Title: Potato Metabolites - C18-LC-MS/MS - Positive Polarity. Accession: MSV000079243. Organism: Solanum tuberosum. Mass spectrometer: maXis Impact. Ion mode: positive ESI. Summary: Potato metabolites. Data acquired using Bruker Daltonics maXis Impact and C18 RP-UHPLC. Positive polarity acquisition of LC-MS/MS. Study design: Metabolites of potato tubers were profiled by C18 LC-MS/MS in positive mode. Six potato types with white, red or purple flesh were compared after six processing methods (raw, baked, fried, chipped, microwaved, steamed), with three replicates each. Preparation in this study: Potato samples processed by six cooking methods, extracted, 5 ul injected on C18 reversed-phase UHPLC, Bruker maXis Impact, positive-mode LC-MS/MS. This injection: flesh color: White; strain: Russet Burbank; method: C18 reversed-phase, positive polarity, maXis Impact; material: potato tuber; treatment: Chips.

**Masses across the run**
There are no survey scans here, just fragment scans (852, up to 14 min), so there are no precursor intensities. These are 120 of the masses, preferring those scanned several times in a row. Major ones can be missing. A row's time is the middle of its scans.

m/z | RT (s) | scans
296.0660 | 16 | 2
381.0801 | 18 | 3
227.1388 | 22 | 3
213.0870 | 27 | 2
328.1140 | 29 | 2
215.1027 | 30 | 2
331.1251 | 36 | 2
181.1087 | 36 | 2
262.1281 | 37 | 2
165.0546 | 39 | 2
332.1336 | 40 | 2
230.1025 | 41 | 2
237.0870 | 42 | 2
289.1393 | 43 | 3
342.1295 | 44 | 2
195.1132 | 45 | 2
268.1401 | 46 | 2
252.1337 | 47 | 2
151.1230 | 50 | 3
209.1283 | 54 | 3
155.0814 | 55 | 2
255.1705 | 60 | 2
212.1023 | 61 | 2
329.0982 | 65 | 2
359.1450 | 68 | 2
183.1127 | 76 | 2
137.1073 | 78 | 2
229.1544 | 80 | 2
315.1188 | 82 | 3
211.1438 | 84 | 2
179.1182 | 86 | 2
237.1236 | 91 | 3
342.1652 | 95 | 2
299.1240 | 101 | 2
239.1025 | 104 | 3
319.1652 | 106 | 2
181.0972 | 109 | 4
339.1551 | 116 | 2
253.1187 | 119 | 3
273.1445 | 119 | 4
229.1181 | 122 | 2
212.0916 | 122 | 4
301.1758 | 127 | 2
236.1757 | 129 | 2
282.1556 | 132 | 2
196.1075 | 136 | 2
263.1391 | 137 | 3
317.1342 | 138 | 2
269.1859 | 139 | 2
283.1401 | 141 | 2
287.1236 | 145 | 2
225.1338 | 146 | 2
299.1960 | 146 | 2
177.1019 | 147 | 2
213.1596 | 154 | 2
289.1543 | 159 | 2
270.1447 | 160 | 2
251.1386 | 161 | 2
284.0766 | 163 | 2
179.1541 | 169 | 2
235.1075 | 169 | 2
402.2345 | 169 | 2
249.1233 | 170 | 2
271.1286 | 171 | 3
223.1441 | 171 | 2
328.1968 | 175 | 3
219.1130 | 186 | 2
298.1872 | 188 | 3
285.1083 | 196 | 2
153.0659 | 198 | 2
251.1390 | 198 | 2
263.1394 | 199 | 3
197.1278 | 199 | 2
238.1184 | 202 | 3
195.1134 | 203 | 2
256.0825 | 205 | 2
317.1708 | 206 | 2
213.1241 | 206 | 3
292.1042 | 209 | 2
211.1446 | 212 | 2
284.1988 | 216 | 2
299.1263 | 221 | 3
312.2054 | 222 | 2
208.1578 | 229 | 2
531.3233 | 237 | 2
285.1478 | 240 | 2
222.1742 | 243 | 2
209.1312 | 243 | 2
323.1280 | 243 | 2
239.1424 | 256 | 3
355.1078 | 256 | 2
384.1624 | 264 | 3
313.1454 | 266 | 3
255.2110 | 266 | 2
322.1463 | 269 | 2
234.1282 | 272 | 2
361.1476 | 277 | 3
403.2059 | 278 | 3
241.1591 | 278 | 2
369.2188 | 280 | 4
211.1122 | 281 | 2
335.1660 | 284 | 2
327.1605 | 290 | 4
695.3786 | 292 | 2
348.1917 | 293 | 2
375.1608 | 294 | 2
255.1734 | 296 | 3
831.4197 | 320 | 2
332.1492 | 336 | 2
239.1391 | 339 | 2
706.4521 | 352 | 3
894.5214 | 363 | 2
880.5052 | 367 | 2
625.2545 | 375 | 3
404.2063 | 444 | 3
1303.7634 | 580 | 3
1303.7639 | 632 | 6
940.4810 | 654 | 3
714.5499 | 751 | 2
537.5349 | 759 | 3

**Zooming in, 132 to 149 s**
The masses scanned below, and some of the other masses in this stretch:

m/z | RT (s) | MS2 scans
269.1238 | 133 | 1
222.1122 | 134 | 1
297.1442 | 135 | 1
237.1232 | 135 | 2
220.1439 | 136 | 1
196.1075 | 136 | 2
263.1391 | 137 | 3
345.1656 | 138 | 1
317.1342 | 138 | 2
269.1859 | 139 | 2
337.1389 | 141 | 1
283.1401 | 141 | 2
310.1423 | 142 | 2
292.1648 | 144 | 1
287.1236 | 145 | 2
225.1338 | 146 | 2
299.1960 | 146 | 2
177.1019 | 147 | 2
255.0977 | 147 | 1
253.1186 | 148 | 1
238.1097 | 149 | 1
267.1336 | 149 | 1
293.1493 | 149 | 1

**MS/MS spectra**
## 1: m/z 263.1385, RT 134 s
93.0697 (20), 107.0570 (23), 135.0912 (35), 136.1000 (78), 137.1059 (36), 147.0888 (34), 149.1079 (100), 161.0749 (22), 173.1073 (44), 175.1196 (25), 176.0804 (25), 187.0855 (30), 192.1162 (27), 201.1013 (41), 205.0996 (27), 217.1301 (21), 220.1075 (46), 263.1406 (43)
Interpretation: Ion formula probably C14H19N2O3+. Confidence 0.81.
Fragment ions: m/z 263.1406 precursor | m/z 220.1075 C13H16O3+• | m/z 201.1013 C12H13N2O+ (C2H6O2 lost) | m/z 187.0855 C11H11N2O+ (C3H8O2 lost) | m/z 173.1073 C11H13N2+ (C3H6O3 lost) | m/z 149.1079 C9H13N2+ (C5H6O3 lost) | m/z 136.1000 C8H12N2+• | m/z 93.0697 C7H9+ (C7H10N2O3 lost)

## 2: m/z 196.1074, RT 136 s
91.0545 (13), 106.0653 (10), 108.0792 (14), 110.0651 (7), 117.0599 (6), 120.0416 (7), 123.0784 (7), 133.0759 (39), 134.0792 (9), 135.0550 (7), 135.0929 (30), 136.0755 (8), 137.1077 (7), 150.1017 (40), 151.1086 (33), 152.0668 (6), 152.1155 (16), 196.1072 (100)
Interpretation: Composition C9H14N3O2+; not identified further. A better scan would help confirm this.

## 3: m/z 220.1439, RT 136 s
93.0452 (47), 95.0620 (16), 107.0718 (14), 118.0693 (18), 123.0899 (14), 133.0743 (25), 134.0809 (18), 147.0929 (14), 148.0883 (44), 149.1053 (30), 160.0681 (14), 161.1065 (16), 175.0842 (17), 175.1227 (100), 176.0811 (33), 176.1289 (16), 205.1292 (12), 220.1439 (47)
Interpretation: Ion formula probably C12H18N3O+. Confidence 0.59.
Fragment ions: m/z 220.1439 precursor | m/z 176.0811 C9H10N3O+ (C3H8 lost) | m/z 175.1227 C11H15N2+ (CH3NO lost) | m/z 161.1065 C10H13N2+ (C2H5NO lost) | m/z 148.0883 C10H12O+• | m/z 107.0718 C7H9N+• | m/z 93.0452 C5H5N2+ (C7H13NO lost)

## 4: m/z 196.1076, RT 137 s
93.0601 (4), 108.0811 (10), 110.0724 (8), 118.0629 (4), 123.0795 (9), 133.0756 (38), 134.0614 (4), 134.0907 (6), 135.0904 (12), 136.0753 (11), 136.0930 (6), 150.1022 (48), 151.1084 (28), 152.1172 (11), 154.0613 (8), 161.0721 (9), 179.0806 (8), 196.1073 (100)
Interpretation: Composition C9H14N3O2+; not identified further. Confidence 0.99.
Fragment ions: m/z 196.1073 precursor | m/z 179.0806 C9H11N2O2+ (NH3 lost) | m/z 154.0613 C6H8N3O2+ (C3H6 lost) | m/z 152.1172 C8H14N3+ (CO2 lost) | m/z 150.1022 C8H12N3+ (CH2O2 lost) | m/z 136.0753 C8H10NO+ (CH4N2O lost) | m/z 133.0756 C8H9N2+ (CH5NO2 lost) | m/z 123.0795 C8H11O+ (CH3N3O lost) | m/z 108.0811 C7H10N+ (C2H4N2O2 lost)

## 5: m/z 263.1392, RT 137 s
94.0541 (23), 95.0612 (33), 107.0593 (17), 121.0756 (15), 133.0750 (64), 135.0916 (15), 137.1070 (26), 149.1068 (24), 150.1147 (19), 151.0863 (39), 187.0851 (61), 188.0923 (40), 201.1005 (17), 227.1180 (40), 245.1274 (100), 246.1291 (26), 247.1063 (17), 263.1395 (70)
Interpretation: Ion formula probably C14H19N2O3+. Confidence 0.81.
Fragment ions: m/z 263.1395 precursor | m/z 247.1063 C13H15N2O3+ (CH4 lost) | m/z 245.1274 C14H17N2O2+ (H2O lost) | m/z 227.1180 C14H15N2O+ (2 H2O lost) | m/z 187.0851 C11H11N2O+ (C3H8O2 lost) | m/z 151.0863 C8H11N2O+ (C6H8O2 lost) | m/z 150.1147 C9H14N2+• | m/z 149.1068 C9H13N2+ (C5H6O3 lost) | m/z 137.1070 C8H13N2+ (C6H6O3 lost) | m/z 133.0750 C8H9N2+ (C6H10O3 lost) | m/z 121.0756 C7H9N2+ (C7H10O3 lost) | m/z 107.0593 C6H7N2+ (C8H12O3 lost) | m/z 95.0612 C5H7N2+ (C9H12O3 lost)

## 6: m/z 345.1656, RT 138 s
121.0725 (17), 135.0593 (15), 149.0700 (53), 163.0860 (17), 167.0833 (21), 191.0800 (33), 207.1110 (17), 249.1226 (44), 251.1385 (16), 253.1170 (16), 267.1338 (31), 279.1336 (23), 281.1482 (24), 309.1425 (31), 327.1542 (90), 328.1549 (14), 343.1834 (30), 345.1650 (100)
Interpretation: Ion formula probably C15H25N2O7+. Confidence 0.59.
Fragment ions: m/z 345.1650 precursor | m/z 327.1542 C15H23N2O6+ (H2O lost) | m/z 309.1425 C15H21N2O5+ (2 H2O lost) | m/z 281.1482 C14H21N2O4+ (CH2O2 + H2O lost) | m/z 279.1336 C14H19N2O4+ | m/z 267.1338 C13H19N2O4+ (C2H6O3 lost) | m/z 253.1170 C12H17N2O4+ (C3H8O3 lost) | m/z 251.1385 C13H19N2O3+ (C2H6O4 lost) | m/z 249.1226 C13H17N2O3+ | m/z 163.0860 C9H11N2O+ (C6H14O6 lost) | m/z 149.0700 C8H9N2O+ (C7H16O6 lost)

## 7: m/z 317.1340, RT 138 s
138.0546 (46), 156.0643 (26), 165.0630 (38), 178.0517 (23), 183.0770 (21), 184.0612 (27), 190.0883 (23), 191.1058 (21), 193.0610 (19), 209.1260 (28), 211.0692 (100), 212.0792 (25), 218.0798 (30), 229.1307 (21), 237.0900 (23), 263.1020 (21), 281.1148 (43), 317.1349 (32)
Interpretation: Neutral losses: 3 H2O to 263.1020. Formula candidates: C13H21N2O7+ 0.51. The first would be C13H20N2O7 as [M+H]+. Assuming C13H21N2O7+: assigned ions: 281.1148 C13H17N2O5+, 263.1020 C13H15N2O4+, 218.0798 C12H12NO3+, 191.1058 C12H15O2+, 184.0612 C8H10NO4+, 183.0770 C8H11N2O3+, 156.0643 C7H10NO3+, 138.0546 C7H8NO2+.

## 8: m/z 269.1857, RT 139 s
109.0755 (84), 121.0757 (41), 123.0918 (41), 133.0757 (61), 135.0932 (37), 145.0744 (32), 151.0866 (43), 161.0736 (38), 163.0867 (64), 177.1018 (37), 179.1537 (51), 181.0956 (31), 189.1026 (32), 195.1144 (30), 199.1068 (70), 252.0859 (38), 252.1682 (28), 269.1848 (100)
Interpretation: Low-mass fragments fit 123.0918 C7H11N2+, 121.0757 C7H9N2+, 109.0755 C6H9N2+. Formula candidates: C14H25N2O3+ 0.21.

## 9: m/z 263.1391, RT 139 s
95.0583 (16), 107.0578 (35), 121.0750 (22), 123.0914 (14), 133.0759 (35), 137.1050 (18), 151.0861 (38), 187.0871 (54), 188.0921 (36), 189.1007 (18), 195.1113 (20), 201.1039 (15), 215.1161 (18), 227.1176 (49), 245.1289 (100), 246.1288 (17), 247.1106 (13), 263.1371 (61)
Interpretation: Composition C14H19N2O3+; not identified further. Confidence 0.98.
Fragment ions: m/z 263.1371 precursor | m/z 245.1289 C14H17N2O2+ (H2O lost) | m/z 227.1176 C14H15N2O+ (2 H2O lost) | m/z 215.1161 C13H15N2O+ (CH4O2 lost) | m/z 195.1113 C10H15N2O2+ (C4H4O lost) | m/z 189.1007 C11H13N2O+ (C3H6O2 lost) | m/z 187.0871 C11H11N2O+ (C3H8O2 lost) | m/z 151.0861 C8H11N2O+ (C6H8O2 lost) | m/z 133.0759 C8H9N2+ (C6H10O3 lost) | m/z 123.0914 C7H11N2+ (C7H8O3 lost) | m/z 121.0750 C7H9N2+ (C7H10O3 lost)

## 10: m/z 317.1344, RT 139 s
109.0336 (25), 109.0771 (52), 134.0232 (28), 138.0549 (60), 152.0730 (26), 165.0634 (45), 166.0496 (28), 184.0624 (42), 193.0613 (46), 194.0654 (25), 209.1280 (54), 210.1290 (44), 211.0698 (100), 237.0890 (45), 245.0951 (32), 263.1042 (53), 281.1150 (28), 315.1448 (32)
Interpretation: Neutral losses: 3 H2O to 263.1042. Low-mass fragments fit 109.0771 C6H9N2+.

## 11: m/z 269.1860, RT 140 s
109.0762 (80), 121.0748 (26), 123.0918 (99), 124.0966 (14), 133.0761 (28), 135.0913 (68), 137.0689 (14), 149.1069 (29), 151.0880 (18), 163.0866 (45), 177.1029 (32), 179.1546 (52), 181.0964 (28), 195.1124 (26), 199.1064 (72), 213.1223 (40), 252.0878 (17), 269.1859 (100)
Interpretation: Neutral losses: C4H8 to 213.1223. Formula candidates: C14H25N2O3+ 0.51. The first would be C14H24N2O3 as [M+H]+. Assuming C14H25N2O3+: assigned ions: 213.1223 C10H17N2O3+, 199.1064 C9H15N2O3+, 195.1124 C10H15N2O2+, 181.0964 C9H13N2O2+, 179.1546 C11H19N2+, 149.1069 C9H13N2+, 133.0761 C8H9N2+, 123.0918 C7H11N2+, 121.0748 C7H9N2+, 109.0762 C6H9N2+.

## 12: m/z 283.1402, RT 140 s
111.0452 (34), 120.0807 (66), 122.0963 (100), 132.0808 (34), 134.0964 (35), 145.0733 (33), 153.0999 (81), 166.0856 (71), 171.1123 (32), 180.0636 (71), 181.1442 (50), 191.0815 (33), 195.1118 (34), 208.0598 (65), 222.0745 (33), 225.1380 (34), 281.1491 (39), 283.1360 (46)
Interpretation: Low-mass fragments fit 134.0964 C9H12N+, 132.0808 C9H10N+, 122.0963 C8H12N+, 120.0807 C8H10N+. Possible markers: 120.0807 (phenylalanine immonium).

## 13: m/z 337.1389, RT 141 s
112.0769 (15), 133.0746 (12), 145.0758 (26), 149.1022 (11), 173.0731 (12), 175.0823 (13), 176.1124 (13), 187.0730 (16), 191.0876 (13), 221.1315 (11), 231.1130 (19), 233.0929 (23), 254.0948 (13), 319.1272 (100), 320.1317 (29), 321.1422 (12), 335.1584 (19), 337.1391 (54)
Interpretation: Neutral losses: H2O to 319.1272. Low-mass fragments fit 145.0758 C9H9N2+.

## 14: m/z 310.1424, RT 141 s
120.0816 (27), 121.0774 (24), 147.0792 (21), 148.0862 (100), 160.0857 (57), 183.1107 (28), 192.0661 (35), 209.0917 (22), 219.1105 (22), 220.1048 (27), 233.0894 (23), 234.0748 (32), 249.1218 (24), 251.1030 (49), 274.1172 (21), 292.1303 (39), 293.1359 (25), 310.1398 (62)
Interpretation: Neutral losses: H2O to 292.1303. Low-mass fragments fit 120.0816 C8H10N+. Possible markers: 120.0816 (phenylalanine immonium).

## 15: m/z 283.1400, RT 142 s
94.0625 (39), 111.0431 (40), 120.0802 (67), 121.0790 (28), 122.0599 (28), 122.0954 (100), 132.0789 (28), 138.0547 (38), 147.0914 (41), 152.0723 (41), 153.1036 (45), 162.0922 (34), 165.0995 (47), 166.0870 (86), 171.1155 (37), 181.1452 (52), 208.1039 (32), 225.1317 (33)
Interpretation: Low-mass fragments fit 120.0802 C8H10N+. Possible markers: 120.0802 (phenylalanine immonium). Formula candidates: C12H19N4O4+ 0.13.

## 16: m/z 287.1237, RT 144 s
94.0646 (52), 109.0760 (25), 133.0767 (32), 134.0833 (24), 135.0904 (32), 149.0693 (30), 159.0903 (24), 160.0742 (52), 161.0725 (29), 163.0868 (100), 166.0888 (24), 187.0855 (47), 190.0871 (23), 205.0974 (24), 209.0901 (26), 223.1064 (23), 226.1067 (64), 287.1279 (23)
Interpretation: Ion formula probably C12H19N2O6+. Confidence 0.57.
Fragment ions: m/z 226.1067 C11H16NO4+ (CH3NO2 lost) | m/z 223.1064 C11H15N2O3+ (CH2O2 + H2O lost) | m/z 205.0974 C11H13N2O2+ | m/z 190.0871 C11H12NO2+ | m/z 187.0855 C11H11N2O+ | m/z 163.0868 C9H11N2O+ (C3H8O5 lost) | m/z 134.0833 C8H10N2+• | m/z 133.0767 C8H9N2+ (C4H10O6 lost) | m/z 109.0760 C6H9N2+ (C6H10O6 lost) | m/z 94.0646 C6H8N+ (C6H11NO6 lost)

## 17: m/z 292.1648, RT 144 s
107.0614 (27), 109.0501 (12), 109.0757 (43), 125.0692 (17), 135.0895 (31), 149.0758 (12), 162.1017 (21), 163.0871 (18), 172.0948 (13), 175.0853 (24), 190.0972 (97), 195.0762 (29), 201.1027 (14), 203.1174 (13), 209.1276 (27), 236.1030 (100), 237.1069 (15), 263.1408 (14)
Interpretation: Neutral losses: C4H8 to 236.1030, C3H9NO2 to 201.1027. Low-mass fragments fit 109.0757 C6H9N2+. Formula candidates: C15H22N3O3+ 0.45.

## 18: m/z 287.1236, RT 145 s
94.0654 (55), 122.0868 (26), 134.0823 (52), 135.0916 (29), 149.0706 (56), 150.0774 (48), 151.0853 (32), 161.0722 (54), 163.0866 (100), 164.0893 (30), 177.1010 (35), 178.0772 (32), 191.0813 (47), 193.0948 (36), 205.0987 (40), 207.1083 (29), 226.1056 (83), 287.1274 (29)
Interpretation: Ion formula probably C12H19N2O6+. Confidence 0.61.
Fragment ions: m/z 226.1056 C11H16NO4+ (CH3NO2 lost) | m/z 191.0813 C10H11N2O2+ | m/z 177.1010 C10H13N2O+ (C2H6O5 lost) | m/z 163.0866 C9H11N2O+ (C3H8O5 lost) | m/z 151.0853 C8H11N2O+ (C4H8O5 lost) | m/z 149.0706 C8H9N2O+ (C4H10O5 lost) | m/z 94.0654 C6H8N+ (C6H11NO6 lost)

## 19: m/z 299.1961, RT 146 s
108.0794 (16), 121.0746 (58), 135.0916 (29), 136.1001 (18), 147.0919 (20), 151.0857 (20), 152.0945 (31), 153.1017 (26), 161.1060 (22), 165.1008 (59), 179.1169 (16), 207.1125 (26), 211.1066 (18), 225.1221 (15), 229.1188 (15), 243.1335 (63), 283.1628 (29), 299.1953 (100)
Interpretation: Ion formula probably C15H27N2O4+. Confidence 0.56.
Fragment ions: m/z 299.1953 precursor | m/z 243.1335 C11H19N2O4+ (C4H8 lost) | m/z 229.1188 C10H17N2O4+ (C5H10 lost) | m/z 225.1221 C11H17N2O3+ (C4H10O lost) | m/z 211.1066 C10H15N2O3+ (C5H12O lost) | m/z 179.1169 C10H15N2O+ (C5H12O3 lost) | m/z 161.1060 C10H13N2+ | m/z 153.1017 C8H13N2O+ (C7H14O3 lost) | m/z 152.0945 C8H12N2O+• | m/z 151.0857 C8H11N2O+ (C7H16O3 lost) | m/z 136.1001 C8H12N2+•

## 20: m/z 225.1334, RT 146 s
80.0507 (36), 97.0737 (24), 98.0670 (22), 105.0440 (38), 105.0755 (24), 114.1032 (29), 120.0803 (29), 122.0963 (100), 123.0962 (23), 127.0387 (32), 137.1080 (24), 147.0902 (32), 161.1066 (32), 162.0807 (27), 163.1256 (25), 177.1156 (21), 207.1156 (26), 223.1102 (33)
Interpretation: Ion formula probably C10H17N4O2+. This spectrum alone may not be enough to confirm it.

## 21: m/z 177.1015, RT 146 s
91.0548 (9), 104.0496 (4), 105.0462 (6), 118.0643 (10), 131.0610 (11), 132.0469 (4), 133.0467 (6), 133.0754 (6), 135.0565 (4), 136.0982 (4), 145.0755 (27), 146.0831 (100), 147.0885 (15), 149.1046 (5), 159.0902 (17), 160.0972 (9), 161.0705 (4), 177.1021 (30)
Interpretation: Likely formula C10H12N2O ([M+H]+, ion C10H13N2O+). Confidence 0.95.
Fragment ions: m/z 177.1021 precursor | m/z 146.0831 C9H10N2+• | m/z 145.0755 C9H9N2+ (CH4O lost) | m/z 133.0754 C8H9N2+ (C2H4O lost) | m/z 131.0610 C8H7N2+ (C2H6O lost) | m/z 118.0643 C8H8N+ (C2H5NO lost) | m/z 91.0548 C7H7+ (C3H6N2O lost)

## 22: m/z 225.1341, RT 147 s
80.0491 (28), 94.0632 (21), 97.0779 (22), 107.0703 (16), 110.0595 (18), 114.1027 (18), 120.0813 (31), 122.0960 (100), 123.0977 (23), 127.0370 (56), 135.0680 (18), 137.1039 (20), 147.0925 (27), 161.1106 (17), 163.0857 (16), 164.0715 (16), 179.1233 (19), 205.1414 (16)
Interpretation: Ion formula probably C10H17N4O2+. This spectrum alone may not be enough to confirm it. Confidence 0.66.
Fragment ions: m/z 164.0715 C9H10NO2+ (CH7N3 lost) | m/z 163.0857 C9H11N2O+ (CH6N2O lost) | m/z 135.0680 C8H9NO+• | m/z 127.0370 C4H5N3O2+• | m/z 122.0960 C8H12N+ (C2H5N3O2 lost) | m/z 120.0813 C8H10N+ (C2H7N3O2 lost) | m/z 114.1027 C5H12N3+ (C5H5NO2 lost) | m/z 110.0595 C6H8NO+ (C4H9N3O lost) | m/z 80.0491 C5H6N+ (C5H11N3O2 lost)

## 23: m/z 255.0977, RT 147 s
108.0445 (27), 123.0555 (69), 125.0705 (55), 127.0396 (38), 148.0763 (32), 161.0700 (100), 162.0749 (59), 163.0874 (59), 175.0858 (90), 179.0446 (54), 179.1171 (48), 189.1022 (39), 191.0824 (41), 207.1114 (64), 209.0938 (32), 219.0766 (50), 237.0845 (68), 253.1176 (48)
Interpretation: Ion formula probably C11H15N2O5+. Confidence 0.71.
Fragment ions: m/z 219.0766 C11H11N2O3+ (2 H2O lost) | m/z 191.0824 C10H11N2O2+ (CH2O2 + H2O lost) | m/z 179.0446 C8H7N2O3+ (C3H8O2 lost) | m/z 175.0858 C10H11N2O+ (CH4O4 lost) | m/z 163.0874 C9H11N2O+ (C2H4O4 lost) | m/z 162.0749 C6H12NO4+ (C5H3NO lost) | m/z 161.0700 C9H9N2O+ (C2H6O4 lost) | m/z 148.0763 C9H10NO+ (C2H5NO4 lost) | m/z 127.0396 C6H7O3+ (C5H8N2O2 lost) | m/z 125.0705 C6H9N2O+ (C5H6O4 lost) | m/z 123.0555 C6H7N2O+ (C5H8O4 lost) | m/z 108.0445 C6H6NO+ (C5H9NO4 lost)

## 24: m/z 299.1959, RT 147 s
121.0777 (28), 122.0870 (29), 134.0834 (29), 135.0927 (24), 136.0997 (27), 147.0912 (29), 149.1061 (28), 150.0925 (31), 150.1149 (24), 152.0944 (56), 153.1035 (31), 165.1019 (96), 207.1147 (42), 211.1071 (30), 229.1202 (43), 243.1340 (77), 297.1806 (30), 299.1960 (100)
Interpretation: Neutral losses: C4H8 to 243.1340. Formula candidates: C15H27N2O4+ 0.14.

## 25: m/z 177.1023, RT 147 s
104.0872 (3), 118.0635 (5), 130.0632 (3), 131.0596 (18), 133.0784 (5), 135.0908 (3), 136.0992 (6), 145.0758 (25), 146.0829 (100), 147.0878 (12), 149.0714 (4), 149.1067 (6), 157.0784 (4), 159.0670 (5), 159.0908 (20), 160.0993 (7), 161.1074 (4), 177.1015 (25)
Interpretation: Composition C10H13N2O+; not identified further. Confidence 1.00.
Fragment ions: m/z 177.1015 precursor | m/z 159.0908 C10H11N2+ (H2O lost) | m/z 149.1067 C9H13N2+ (CO lost) | m/z 146.0829 C9H10N2+• | m/z 145.0758 C9H9N2+ (CH4O lost) | m/z 131.0596 C8H7N2+ (C2H6O lost)

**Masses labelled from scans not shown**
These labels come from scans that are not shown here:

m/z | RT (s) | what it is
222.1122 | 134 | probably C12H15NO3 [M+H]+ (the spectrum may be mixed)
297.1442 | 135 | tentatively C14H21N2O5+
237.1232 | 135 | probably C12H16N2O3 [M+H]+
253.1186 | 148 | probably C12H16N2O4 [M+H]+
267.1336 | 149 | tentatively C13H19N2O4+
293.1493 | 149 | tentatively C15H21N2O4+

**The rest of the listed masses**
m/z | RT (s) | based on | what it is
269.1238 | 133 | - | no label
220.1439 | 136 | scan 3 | tentatively C12H18N3O+
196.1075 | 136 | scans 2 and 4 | probably C9H14N3O2+
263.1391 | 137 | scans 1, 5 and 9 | tentatively C14H19N2O3+
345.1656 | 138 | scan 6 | tentatively C15H25N2O7+
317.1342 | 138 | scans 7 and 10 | no label
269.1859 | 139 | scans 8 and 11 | no label
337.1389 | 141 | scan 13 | no label
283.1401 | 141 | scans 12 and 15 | no label
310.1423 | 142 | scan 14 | no label
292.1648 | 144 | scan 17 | no label
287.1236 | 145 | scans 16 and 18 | tentatively C12H19N2O6+
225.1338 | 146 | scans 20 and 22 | tentatively C10H17N4O2+
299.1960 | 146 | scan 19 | tentatively C15H27N2O4+
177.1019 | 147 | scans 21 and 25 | probably C10H12N2O [M+H]+
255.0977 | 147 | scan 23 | tentatively C11H15N2O5+
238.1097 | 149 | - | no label